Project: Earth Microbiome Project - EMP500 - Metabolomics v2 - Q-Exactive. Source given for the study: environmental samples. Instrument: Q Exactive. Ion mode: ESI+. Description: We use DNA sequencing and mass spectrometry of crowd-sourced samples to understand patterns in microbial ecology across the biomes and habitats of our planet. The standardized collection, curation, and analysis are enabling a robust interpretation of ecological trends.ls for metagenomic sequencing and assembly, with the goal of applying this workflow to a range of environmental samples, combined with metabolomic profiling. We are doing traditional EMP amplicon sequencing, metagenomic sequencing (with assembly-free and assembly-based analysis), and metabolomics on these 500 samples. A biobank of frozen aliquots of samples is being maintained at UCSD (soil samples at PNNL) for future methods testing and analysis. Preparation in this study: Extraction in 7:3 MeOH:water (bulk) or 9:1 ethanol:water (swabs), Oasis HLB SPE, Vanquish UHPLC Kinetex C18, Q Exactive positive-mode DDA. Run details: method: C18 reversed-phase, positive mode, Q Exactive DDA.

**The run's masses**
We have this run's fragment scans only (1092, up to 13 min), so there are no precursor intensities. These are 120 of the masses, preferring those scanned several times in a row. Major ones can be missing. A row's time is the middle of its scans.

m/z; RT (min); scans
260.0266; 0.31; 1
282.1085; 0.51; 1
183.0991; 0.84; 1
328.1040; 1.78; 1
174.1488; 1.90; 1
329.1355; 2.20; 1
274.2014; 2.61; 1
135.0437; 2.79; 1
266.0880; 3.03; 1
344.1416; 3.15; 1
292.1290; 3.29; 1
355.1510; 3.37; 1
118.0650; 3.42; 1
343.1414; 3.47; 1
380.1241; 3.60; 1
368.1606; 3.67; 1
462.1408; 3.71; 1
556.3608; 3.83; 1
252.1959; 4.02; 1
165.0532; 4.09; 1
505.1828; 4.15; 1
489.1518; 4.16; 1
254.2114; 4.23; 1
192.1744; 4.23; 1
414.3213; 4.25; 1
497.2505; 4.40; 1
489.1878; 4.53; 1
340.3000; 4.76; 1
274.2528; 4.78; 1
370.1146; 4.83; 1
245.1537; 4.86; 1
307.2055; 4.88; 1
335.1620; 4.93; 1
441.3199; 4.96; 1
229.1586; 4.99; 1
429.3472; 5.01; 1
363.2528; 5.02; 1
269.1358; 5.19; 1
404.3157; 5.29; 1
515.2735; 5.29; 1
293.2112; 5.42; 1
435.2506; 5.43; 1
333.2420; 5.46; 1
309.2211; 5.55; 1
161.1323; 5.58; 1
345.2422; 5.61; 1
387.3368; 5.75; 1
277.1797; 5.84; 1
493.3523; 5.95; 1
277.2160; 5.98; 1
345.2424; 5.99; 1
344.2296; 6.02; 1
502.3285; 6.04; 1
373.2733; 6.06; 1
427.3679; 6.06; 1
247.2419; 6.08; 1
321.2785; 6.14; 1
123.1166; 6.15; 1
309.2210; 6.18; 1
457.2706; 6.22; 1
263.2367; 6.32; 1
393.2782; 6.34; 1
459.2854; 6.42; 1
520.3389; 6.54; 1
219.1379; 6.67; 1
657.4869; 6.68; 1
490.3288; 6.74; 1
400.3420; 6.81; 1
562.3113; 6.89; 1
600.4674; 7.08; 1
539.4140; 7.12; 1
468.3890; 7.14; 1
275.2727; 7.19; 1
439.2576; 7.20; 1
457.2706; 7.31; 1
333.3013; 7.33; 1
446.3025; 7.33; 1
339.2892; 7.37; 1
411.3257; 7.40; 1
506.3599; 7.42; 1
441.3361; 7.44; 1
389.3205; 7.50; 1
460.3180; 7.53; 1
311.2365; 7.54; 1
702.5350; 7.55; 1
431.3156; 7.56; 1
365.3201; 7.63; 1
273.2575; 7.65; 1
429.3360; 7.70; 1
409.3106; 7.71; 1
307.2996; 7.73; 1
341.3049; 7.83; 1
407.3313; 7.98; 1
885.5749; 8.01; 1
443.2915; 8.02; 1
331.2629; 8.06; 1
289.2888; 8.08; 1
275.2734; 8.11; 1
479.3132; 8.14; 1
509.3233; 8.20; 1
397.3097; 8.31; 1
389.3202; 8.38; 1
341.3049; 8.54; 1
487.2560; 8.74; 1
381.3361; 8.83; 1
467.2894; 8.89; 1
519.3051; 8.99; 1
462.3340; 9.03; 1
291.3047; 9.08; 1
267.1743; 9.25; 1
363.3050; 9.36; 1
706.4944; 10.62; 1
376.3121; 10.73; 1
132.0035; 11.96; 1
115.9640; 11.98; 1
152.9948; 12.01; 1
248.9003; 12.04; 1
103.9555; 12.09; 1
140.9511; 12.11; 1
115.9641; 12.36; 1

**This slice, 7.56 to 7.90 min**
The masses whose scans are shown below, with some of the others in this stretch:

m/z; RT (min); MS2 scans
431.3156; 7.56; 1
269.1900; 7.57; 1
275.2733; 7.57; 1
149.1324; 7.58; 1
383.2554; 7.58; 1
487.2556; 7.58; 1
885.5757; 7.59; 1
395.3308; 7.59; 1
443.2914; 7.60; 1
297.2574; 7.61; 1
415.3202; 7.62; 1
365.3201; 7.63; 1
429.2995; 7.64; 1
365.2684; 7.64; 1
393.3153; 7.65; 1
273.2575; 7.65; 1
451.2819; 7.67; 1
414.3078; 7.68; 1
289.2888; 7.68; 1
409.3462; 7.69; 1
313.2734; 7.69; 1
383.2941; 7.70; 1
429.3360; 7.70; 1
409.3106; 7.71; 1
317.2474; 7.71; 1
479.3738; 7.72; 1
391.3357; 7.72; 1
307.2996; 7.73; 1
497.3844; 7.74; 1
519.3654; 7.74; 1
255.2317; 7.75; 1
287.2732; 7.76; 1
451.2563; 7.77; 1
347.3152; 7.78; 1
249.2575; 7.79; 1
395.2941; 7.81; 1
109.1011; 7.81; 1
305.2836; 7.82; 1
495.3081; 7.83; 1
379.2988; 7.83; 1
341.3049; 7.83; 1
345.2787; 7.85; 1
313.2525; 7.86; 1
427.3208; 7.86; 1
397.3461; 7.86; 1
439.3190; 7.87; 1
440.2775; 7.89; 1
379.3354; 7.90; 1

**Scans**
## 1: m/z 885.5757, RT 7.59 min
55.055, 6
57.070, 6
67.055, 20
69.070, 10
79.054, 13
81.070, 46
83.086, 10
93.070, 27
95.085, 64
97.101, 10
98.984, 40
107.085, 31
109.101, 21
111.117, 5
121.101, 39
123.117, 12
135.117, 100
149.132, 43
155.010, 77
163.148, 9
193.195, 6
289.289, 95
Low-mass fragments fit 163.148 C12H19+, 149.132 C11H17+, 135.117 C10H15+, 123.117 C9H15+, 111.117 C8H15+, 109.101 C8H13+, 107.085 C8H11+, 97.101 C7H13+, 95.085 C7H11+, 93.070 C7H9+, 83.086 C6H11+, 81.070 C6H9+, 79.054 C6H7+, 69.070 C5H9+, 67.055 C5H7+, 55.055 C4H7+.

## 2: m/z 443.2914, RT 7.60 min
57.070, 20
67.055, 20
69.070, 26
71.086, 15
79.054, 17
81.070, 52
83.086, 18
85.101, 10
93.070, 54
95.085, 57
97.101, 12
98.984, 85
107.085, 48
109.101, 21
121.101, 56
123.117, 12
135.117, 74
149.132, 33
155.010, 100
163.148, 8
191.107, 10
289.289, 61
Ion formula probably C29H40NaO2+. This ion alone may not settle the call. Confidence 0.90.
Peak assignments: 57.070 C4H9+ | 67.055 C5H7+ | 69.070 C5H9+ | 71.086 C5H11+ | 79.054 C6H7+ | 81.070 C6H9+ | 83.086 C6H11+ | 85.101 C6H13+ | 93.070 C7H9+ | 95.085 C7H11+ | 97.101 C7H13+ | 107.085 C8H11+ | 109.101 C8H13+ | 123.117 C9H15+ | 135.117 C10H15+ | 149.132 C11H17+ | 163.148 C12H19+ | 191.107 C12H15O2+ | 289.289 C21H37+

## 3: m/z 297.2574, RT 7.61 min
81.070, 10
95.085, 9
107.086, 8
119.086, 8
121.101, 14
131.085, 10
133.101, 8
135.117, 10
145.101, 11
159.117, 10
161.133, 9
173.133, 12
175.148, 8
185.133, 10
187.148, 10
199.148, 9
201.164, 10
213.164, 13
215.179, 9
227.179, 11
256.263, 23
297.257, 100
The ion is C22H33+. Confidence 0.92.
Peak assignments: 81.070 C6H9+ | 95.085 C7H11+ | 107.086 C8H11+ | 119.086 C9H11+ | 131.085 C10H11+ | 133.101 C10H13+ | 135.117 C10H15+ | 145.101 C11H13+ | 159.117 C12H15+ | 161.133 C12H17+ | 173.133 C13H17+ | 175.148 C13H19+ | 185.133 C14H17+ | 187.148 C14H19+ | 199.148 C15H19+ loss of C7H14 | 201.164 C15H21+ loss of C7H12 | 213.164 C16H21+ loss of C6H12 | 215.179 C16H23+ loss of C6H10 | 227.179 C17H23+ loss of C5H10 | 297.257 C22H33+ precursor

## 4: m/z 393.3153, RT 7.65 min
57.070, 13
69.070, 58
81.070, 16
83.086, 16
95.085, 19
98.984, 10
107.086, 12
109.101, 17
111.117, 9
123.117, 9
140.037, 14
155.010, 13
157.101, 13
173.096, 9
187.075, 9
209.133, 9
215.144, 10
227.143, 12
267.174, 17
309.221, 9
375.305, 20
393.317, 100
The ion is C28H41O+. A better scan would help confirm this. Confidence 0.95.
Peak assignments: 57.070 C4H9+ | 69.070 C5H9+ | 81.070 C6H9+ | 83.086 C6H11+ | 95.085 C7H11+ | 107.086 C8H11+ | 109.101 C8H13+ | 111.117 C8H15+ | 123.117 C9H15+ | 157.101 C12H13+ | 173.096 C12H13O+ | 209.133 C16H17+ | 215.144 C15H19O+ | 227.143 C16H19O+ | 267.174 C19H23O+ | 309.221 C22H29O+ loss of C6H12 | 375.305 C28H39+ loss of H2O | 393.317 C28H41O+ precursor

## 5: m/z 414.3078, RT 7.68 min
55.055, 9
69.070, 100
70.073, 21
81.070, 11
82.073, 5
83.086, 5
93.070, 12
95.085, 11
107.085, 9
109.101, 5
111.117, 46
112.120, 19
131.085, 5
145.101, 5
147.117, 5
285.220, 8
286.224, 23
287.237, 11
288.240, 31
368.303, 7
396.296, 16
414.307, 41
Low-mass fragments fit 147.117 C11H15+, 145.101 C11H13+, 111.117 C8H15+, 109.101 C8H13+, 107.085 C8H11+, 95.085 C7H11+, 93.070 C7H9+, 81.070 C6H9+, 69.070 C5H9+, 55.055 C4H7+.

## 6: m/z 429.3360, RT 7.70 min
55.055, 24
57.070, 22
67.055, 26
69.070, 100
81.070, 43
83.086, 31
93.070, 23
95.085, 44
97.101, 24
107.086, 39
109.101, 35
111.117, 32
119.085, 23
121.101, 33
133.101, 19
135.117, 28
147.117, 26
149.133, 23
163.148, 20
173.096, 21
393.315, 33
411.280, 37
Likely formula C28H44O3 ([M+H]+, ion C28H45O3+). A better scan would help confirm this. Confidence 0.74.
Peak assignments: 55.055 C4H7+ | 57.070 C4H9+ | 67.055 C5H7+ | 69.070 C5H9+ | 81.070 C6H9+ | 83.086 C6H11+ | 93.070 C7H9+ | 95.085 C7H11+ | 97.101 C7H13+ | 107.086 C8H11+ | 109.101 C8H13+ | 111.117 C8H15+ | 119.085 C9H11+ | 133.101 C10H13+ | 135.117 C10H15+ | 147.117 C11H15+ | 149.133 C11H17+ | 163.148 C12H19+ | 173.096 C12H13O+ | 393.315 C28H41O+ loss of 2 H2O

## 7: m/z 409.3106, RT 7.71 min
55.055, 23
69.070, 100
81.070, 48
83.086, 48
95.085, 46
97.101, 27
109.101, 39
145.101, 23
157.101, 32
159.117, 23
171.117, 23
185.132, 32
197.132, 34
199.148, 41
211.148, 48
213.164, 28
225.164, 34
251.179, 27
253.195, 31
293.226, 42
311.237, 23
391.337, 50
The ion is C28H41O2+. A better scan would help confirm this. Confidence 0.94.
Peak assignments: 55.055 C4H7+ | 69.070 C5H9+ | 81.070 C6H9+ | 83.086 C6H11+ | 95.085 C7H11+ | 97.101 C7H13+ | 109.101 C8H13+ | 145.101 C11H13+ | 157.101 C12H13+ | 159.117 C12H15+ | 171.117 C13H15+ | 185.132 C14H17+ | 197.132 C15H17+ | 199.148 C15H19+ | 211.148 C16H19+ | 213.164 C16H21+ | 225.164 C17H21+ | 251.179 C19H23+ | 253.195 C19H25+ | 293.226 C22H29+ | 311.237 C22H31O+ loss of C6H10O

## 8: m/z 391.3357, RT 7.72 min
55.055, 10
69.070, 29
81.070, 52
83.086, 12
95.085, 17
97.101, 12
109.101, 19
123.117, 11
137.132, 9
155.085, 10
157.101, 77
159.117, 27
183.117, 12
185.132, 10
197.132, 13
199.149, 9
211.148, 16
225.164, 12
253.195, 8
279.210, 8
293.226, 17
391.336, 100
Ion formula probably C29H43+. Confidence 0.76. Class: Steroids and steroid derivatives.
Peak assignments: 55.055 C4H7+ | 69.070 C5H9+ | 81.070 C6H9+ | 83.086 C6H11+ | 95.085 C7H11+ | 97.101 C7H13+ | 109.101 C8H13+ | 123.117 C9H15+ | 137.132 C10H17+ | 155.085 C12H11+ | 157.101 C12H13+ | 159.117 C12H15+ | 183.117 C14H15+ | 185.132 C14H17+ | 197.132 C15H17+ | 211.148 C16H19+ | 225.164 C17H21+ | 253.195 C19H25+ | 279.210 C21H27+ | 293.226 C22H29+ loss of C7H14 | 391.336 C29H43+ precursor

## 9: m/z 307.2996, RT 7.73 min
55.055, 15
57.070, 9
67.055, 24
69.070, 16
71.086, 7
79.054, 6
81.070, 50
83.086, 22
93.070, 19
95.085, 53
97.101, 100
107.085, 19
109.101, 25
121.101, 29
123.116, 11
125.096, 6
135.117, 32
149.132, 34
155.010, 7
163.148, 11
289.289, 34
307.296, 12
The ion is C21H39O+. Confidence 0.99.
Peak assignments: 55.055 C4H7+ | 57.070 C4H9+ | 67.055 C5H7+ | 69.070 C5H9+ | 71.086 C5H11+ | 79.054 C6H7+ | 81.070 C6H9+ | 83.086 C6H11+ | 93.070 C7H9+ | 95.085 C7H11+ | 97.101 C7H13+ | 107.085 C8H11+ | 109.101 C8H13+ | 123.116 C9H15+ | 125.096 C8H13O+ | 135.117 C10H15+ | 149.132 C11H17+ | 163.148 C12H19+ | 289.289 C21H37+ loss of H2O | 307.296 C21H39O+ precursor

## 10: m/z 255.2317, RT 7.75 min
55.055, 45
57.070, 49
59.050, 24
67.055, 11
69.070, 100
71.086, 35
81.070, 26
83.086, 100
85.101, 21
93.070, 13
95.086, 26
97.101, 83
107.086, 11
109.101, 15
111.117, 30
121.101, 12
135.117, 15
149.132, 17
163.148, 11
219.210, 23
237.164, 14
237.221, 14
The ion is C16H31O2+. Confidence 1.00. Class: Fatty Acyls.
Peak assignments: 55.055 C4H7+ | 57.070 C4H9+ | 59.050 C3H7O+ | 67.055 C5H7+ | 69.070 C5H9+ | 71.086 C5H11+ | 81.070 C6H9+ | 83.086 C6H11+ | 85.101 C6H13+ | 93.070 C7H9+ | 95.086 C7H11+ | 97.101 C7H13+ | 107.086 C8H11+ | 109.101 C8H13+ | 111.117 C8H15+ | 135.117 C10H15+ | 219.210 C16H27+ loss of 2 H2O | 237.221 C16H29O+ loss of H2O

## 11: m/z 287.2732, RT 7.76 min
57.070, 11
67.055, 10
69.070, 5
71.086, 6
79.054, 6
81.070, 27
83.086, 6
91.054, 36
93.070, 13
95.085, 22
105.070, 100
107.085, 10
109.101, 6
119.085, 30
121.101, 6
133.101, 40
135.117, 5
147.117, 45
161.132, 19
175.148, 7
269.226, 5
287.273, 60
The ion is C21H35+. Confidence 0.99.
Peak assignments: 57.070 C4H9+ | 67.055 C5H7+ | 69.070 C5H9+ | 71.086 C5H11+ | 79.054 C6H7+ | 81.070 C6H9+ | 83.086 C6H11+ | 91.054 C7H7+ | 93.070 C7H9+ | 95.085 C7H11+ | 105.070 C8H9+ | 107.085 C8H11+ | 109.101 C8H13+ | 119.085 C9H11+ | 133.101 C10H13+ | 135.117 C10H15+ | 147.117 C11H15+ | 161.132 C12H17+ | 175.148 C13H19+ | 287.273 C21H35+ precursor

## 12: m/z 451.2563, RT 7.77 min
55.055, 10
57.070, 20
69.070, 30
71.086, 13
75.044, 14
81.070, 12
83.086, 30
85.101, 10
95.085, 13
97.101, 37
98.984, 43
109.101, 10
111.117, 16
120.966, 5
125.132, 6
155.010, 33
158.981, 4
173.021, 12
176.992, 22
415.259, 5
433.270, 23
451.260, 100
Tentative formulas, best first: C25H36N2NaO4+ 0.09. Low-mass fragments fit 125.132 C9H17+, 111.117 C8H15+, 109.101 C8H13+, 97.101 C7H13+, 95.085 C7H11+, 85.101 C6H13+, 83.086 C6H11+, 81.070 C6H9+, 75.044 C3H7O2+, 71.086 C5H11+, 69.070 C5H9+, 57.070 C4H9+.

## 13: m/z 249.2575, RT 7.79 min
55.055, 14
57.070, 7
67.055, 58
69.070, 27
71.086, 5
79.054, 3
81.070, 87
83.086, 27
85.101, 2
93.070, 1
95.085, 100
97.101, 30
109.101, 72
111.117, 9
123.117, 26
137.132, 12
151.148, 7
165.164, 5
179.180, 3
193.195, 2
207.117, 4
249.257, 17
The ion is C18H33+. Confidence 1.00.
Peak assignments: 55.055 C4H7+ | 57.070 C4H9+ | 67.055 C5H7+ | 69.070 C5H9+ | 71.086 C5H11+ | 81.070 C6H9+ | 83.086 C6H11+ | 95.085 C7H11+ | 97.101 C7H13+ | 109.101 C8H13+ | 111.117 C8H15+ | 123.117 C9H15+ | 137.132 C10H17+ | 151.148 C11H19+ loss of C7H14 | 165.164 C12H21+ loss of C6H12 | 249.257 C18H33+ precursor

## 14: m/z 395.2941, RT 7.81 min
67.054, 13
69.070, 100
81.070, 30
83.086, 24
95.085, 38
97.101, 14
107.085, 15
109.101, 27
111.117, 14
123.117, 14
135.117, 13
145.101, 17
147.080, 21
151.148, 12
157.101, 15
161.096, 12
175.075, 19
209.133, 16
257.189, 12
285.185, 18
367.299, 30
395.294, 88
The ion is C27H39O2+. Confidence 1.00.
Peak assignments: 67.054 C5H7+ | 69.070 C5H9+ | 81.070 C6H9+ | 83.086 C6H11+ | 95.085 C7H11+ | 97.101 C7H13+ | 107.085 C8H11+ | 109.101 C8H13+ | 111.117 C8H15+ | 123.117 C9H15+ | 135.117 C10H15+ | 145.101 C11H13+ | 147.080 C10H11O+ | 151.148 C11H19+ | 157.101 C12H13+ | 161.096 C11H13O+ | 175.075 C11H11O2+ | 209.133 C16H17+ | 257.189 C18H25O+ | 285.185 C19H25O2+ | 367.299 C26H39O+ loss of CO | 395.294 C27H39O2+ precursor

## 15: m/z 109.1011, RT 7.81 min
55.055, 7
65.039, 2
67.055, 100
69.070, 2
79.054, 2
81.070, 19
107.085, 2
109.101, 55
The ion is C8H13+. Confidence 1.00.
Peak assignments: 55.055 C4H7+ loss of C4H6 | 67.055 C5H7+ loss of C3H6 | 81.070 C6H9+ loss of C2H4 | 109.101 C8H13+ precursor

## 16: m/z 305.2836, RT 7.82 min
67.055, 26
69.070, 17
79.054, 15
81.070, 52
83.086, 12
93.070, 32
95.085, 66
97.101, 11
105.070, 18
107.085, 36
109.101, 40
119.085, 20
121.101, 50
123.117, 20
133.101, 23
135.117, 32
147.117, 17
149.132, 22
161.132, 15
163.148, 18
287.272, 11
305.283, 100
The ion is C21H37O+. Confidence 1.00.
Peak assignments: 67.055 C5H7+ | 69.070 C5H9+ | 79.054 C6H7+ | 81.070 C6H9+ | 83.086 C6H11+ | 93.070 C7H9+ | 95.085 C7H11+ | 97.101 C7H13+ | 105.070 C8H9+ | 107.085 C8H11+ | 109.101 C8H13+ | 119.085 C9H11+ | 123.117 C9H15+ | 133.101 C10H13+ | 135.117 C10H15+ | 147.117 C11H15+ | 149.132 C11H17+ | 161.132 C12H17+ | 163.148 C12H19+ | 287.272 C21H35+ loss of H2O | 305.283 C21H37O+ precursor

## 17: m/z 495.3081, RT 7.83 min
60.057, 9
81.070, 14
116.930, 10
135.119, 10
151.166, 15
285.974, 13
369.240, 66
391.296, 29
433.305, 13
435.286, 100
Tentative formulas, best first: C24H48O8P+ 0.44. Mass differences fit C2H4O2 to 435.286. Low-mass fragments fit 81.070 C6H9+.

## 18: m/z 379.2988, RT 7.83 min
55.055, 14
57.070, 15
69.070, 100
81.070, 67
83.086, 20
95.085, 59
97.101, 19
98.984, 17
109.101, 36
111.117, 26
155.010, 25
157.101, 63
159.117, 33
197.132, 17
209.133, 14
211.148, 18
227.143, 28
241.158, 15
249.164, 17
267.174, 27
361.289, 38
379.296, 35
Ion formula probably C27H39O+. Confidence 0.69.
Peak assignments: 55.055 C4H7+ | 57.070 C4H9+ | 69.070 C5H9+ | 81.070 C6H9+ | 83.086 C6H11+ | 95.085 C7H11+ | 97.101 C7H13+ | 109.101 C8H13+ | 111.117 C8H15+ | 157.101 C12H13+ | 159.117 C12H15+ | 197.132 C15H17+ | 209.133 C16H17+ | 211.148 C16H19+ | 227.143 C16H19O+ | 241.158 C17H21O+ | 249.164 C19H21+ | 267.174 C19H23O+ | 361.289 C27H37+ loss of H2O | 379.296 C27H39O+ precursor

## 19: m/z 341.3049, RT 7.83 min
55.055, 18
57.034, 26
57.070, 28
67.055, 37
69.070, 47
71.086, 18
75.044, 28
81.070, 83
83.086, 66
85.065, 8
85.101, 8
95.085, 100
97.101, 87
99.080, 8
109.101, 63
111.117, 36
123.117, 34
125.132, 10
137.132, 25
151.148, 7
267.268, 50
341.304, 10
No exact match. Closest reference: MG 18:1 ([M+H-H2O]+ 339.2894), shifted by +2.0157 (+H2). That gives C21H41O3+. Likely change: two more hydrogens (a reduced form). The scaffold is a hypothesis.
Peak assignments: 55.055 C4H7+ | 57.034 C3H5O+ | 57.070 C4H9+ | 67.055 C5H7+ | 69.070 C5H9+ | 71.086 C5H11+ | 81.070 C6H9+ | 83.086 C6H11+ | 85.065 C5H9O+ | 85.101 C6H13+ | 95.085 C7H11+ | 97.101 C7H13+ | 99.080 C6H11O+ | 109.101 C8H13+ | 111.117 C8H15+ | 123.117 C9H15+ | 125.132 C9H17+ | 137.132 C10H17+ | 151.148 C11H19+ | 267.268 C18H35O+ loss of C3H6O2 | 341.304 C21H41O3+ precursor

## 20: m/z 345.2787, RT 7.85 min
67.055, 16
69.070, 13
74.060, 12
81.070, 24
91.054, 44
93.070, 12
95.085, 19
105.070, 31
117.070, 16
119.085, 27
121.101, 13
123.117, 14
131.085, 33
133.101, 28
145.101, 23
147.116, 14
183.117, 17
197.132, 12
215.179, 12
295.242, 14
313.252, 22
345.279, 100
The ion is C23H37O2+. Confidence 1.00.
Peak assignments: 67.055 C5H7+ | 69.070 C5H9+ | 81.070 C6H9+ | 91.054 C7H7+ | 93.070 C7H9+ | 95.085 C7H11+ | 105.070 C8H9+ | 117.070 C9H9+ | 119.085 C9H11+ | 123.117 C9H15+ | 131.085 C10H11+ | 133.101 C10H13+ | 145.101 C11H13+ | 147.116 C11H15+ | 183.117 C14H15+ | 215.179 C16H23+ | 295.242 C22H31+ | 313.252 C22H33O+ loss of CH4O | 345.279 C23H37O2+ precursor

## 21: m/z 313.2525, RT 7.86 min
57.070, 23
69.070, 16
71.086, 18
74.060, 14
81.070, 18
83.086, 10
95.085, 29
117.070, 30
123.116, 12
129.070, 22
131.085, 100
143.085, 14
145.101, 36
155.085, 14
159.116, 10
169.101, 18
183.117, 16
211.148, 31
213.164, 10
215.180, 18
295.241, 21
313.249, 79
Mass differences fit H2O to 295.241. Low-mass fragments fit 169.101 C13H13+, 155.085 C12H11+, 145.101 C11H13+, 143.085 C11H11+, 131.085 C10H11+, 129.070 C10H9+, 123.116 C9H15+, 117.070 C9H9+, 95.085 C7H11+, 83.086 C6H11+, 81.070 C6H9+, 74.060 C3H8NO+, 71.086 C5H11+, 69.070 C5H9+.

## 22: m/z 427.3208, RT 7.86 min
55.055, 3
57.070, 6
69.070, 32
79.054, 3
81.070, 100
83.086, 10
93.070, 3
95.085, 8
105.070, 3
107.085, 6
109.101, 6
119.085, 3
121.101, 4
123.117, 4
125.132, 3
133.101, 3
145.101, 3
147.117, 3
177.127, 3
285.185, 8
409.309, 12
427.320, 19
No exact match. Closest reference: Ergosterol peroxide, CC(C)C(C)C=CC(C)C1CCC2C1(C)CCC1C23C=CC2(CC(O)CCC12C)OO3 ([M+H]+ 429.3363), shifted by -2.0157 (-H2). Likely C28H42O3, observed as [M+H]+. The scaffold is a hypothesis.
Peak assignments: 55.055 C4H7+ | 57.070 C4H9+ | 69.070 C5H9+ | 79.054 C6H7+ | 81.070 C6H9+ | 83.086 C6H11+ | 93.070 C7H9+ | 95.085 C7H11+ | 105.070 C8H9+ | 107.085 C8H11+ | 109.101 C8H13+ | 119.085 C9H11+ | 123.117 C9H15+ | 133.101 C10H13+ | 145.101 C11H13+ | 147.117 C11H15+ | 409.309 C28H41O2+ loss of H2O | 427.320 C28H43O3+ precursor

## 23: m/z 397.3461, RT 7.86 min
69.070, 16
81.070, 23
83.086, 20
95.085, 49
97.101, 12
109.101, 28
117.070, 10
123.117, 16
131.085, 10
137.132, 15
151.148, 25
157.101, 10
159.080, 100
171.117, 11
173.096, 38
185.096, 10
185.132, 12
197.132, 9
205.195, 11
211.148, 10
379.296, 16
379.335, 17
The ion is C28H45O+. Confidence 0.97.
Peak assignments: 69.070 C5H9+ | 81.070 C6H9+ | 83.086 C6H11+ | 95.085 C7H11+ | 97.101 C7H13+ | 109.101 C8H13+ | 117.070 C9H9+ | 123.117 C9H15+ | 131.085 C10H11+ | 137.132 C10H17+ | 151.148 C11H19+ | 157.101 C12H13+ | 159.080 C11H11O+ | 171.117 C13H15+ | 173.096 C12H13O+ | 185.096 C13H13O+ | 185.132 C14H17+ | 197.132 C15H17+ | 205.195 C15H25+ | 211.148 C16H19+ | 379.335 C28H43+ loss of H2O

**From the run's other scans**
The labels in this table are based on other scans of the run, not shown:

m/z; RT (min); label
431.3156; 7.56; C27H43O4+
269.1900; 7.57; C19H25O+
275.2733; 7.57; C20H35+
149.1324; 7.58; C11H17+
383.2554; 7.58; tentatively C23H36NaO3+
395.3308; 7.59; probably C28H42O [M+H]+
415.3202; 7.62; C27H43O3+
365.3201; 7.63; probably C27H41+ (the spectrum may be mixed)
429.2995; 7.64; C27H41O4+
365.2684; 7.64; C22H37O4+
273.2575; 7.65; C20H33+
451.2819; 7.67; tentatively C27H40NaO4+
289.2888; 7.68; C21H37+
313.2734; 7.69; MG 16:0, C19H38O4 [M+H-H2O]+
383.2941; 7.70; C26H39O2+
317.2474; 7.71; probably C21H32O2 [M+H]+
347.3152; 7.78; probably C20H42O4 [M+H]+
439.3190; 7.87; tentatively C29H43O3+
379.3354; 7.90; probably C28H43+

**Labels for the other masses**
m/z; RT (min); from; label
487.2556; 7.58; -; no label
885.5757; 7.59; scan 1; no label
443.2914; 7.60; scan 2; tentatively C29H40NaO2+
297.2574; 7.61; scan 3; C22H33+
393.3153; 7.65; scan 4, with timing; probably [M+H-2H2O]+ of the molecule that gives 429.3360 (C28H44O3)
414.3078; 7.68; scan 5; no label
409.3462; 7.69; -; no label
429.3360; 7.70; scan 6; probably C28H44O3 [M+H]+
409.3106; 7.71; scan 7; probably C28H41O2+
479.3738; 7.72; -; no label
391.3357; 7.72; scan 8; tentatively C29H43+
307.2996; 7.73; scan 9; C21H39O+
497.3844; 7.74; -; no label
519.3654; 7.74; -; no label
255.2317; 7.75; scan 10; C16H31O2+
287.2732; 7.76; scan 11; C21H35+
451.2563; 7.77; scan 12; no label
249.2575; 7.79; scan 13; C18H33+
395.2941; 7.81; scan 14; C27H39O2+
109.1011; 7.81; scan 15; C8H13+
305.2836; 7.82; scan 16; C21H37O+
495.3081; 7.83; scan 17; no label
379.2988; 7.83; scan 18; tentatively C27H39O+
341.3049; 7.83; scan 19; C21H41O3+
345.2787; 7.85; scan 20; C23H37O2+
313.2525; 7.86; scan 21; no label
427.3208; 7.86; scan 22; probably C28H42O3 [M+H]+
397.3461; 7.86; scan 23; C28H45O+
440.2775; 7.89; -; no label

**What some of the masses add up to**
- At 7.70 min, 2 masses probably come from one molecule, C28H44O3: 429.3360 [M+H]+ and 393.3153 [M+H-2H2O]+.